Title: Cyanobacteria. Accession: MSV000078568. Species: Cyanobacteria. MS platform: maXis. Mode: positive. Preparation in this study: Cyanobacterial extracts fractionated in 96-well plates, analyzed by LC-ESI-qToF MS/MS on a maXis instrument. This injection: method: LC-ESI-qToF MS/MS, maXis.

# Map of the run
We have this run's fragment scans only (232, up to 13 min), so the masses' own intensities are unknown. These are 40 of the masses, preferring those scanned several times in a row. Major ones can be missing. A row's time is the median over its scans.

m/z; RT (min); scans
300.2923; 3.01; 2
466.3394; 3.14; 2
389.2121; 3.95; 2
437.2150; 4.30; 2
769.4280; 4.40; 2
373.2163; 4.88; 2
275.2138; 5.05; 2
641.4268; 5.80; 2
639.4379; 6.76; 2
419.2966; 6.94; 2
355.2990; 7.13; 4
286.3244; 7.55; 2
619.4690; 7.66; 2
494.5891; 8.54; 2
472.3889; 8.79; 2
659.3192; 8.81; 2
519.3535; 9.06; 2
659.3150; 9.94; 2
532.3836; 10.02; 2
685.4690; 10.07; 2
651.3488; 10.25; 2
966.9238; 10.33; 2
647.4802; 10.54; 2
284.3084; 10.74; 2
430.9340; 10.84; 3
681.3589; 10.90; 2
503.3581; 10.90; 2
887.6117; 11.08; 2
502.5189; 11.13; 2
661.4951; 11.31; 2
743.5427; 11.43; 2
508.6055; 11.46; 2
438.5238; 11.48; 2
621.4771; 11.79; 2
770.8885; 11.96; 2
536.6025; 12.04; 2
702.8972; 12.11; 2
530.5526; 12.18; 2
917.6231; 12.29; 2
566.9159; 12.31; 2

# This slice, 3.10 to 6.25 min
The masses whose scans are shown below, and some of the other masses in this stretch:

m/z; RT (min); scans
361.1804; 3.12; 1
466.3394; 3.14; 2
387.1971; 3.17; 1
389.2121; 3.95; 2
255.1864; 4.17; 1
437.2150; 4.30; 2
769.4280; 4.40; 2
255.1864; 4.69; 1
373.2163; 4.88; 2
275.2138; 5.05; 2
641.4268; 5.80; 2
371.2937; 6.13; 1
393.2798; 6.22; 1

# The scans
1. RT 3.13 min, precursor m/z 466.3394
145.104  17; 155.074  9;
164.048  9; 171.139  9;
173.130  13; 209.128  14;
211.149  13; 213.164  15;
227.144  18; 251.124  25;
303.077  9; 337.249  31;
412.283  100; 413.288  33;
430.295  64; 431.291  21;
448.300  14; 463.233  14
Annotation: Ion formula probably C23H48NO8+. This spectrum alone may not be enough to confirm it.

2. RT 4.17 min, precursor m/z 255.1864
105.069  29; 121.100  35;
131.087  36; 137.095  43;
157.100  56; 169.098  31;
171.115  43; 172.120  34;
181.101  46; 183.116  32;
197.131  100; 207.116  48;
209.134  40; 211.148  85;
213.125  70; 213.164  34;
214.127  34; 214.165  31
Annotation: Tentatively metrafazoline, Cc1cc2c(cc1CC1=NCCN1)C1CCC2CC1 (C17H22N2, [M+H]+).
Chance of each structure for C17H22N2 [M+H]+:
  metrafazoline, Cc1cc2c(cc1CC1=NCCN1)C1CCC2CC1 (0.53)
  none of these (0.47)

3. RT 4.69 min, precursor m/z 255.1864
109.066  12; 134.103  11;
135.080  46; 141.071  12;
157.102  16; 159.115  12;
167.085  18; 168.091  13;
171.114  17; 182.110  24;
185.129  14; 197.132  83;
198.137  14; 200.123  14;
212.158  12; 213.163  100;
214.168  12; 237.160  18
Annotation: Ion formula probably C17H23N2+.
Chance of each structure for C17H22N2 [M+H]+:
  metrafazoline, Cc1cc2c(cc1CC1=NCCN1)C1CCC2CC1 (0.40)
  none of these (0.60)

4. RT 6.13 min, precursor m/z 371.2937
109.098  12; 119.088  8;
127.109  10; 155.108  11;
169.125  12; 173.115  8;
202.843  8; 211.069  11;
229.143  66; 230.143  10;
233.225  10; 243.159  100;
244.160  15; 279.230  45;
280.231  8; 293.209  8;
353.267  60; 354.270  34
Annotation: Ion formula probably C25H39O2+. A better scan would help confirm this. Much of the strong signal is not assigned to this ion.

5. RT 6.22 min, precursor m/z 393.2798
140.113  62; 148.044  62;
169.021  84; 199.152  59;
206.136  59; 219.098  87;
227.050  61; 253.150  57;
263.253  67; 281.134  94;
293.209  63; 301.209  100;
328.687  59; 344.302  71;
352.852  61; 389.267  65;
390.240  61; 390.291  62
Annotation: Ion formula probably C25H38NaO2+. Another ion of the same compound would help confirm this.

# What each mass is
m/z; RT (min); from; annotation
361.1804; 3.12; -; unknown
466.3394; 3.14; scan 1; tentatively C23H48NO8+
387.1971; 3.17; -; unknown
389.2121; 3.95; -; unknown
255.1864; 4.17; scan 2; tentatively metrafazoline, C17H22N2 [M+H]+
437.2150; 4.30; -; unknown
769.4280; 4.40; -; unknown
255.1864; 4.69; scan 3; tentatively C17H23N2+
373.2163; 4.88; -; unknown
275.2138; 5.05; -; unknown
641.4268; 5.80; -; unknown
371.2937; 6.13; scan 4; tentatively C25H39O2+ (the spectrum may be mixed)
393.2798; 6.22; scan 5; tentatively C25H38NaO2+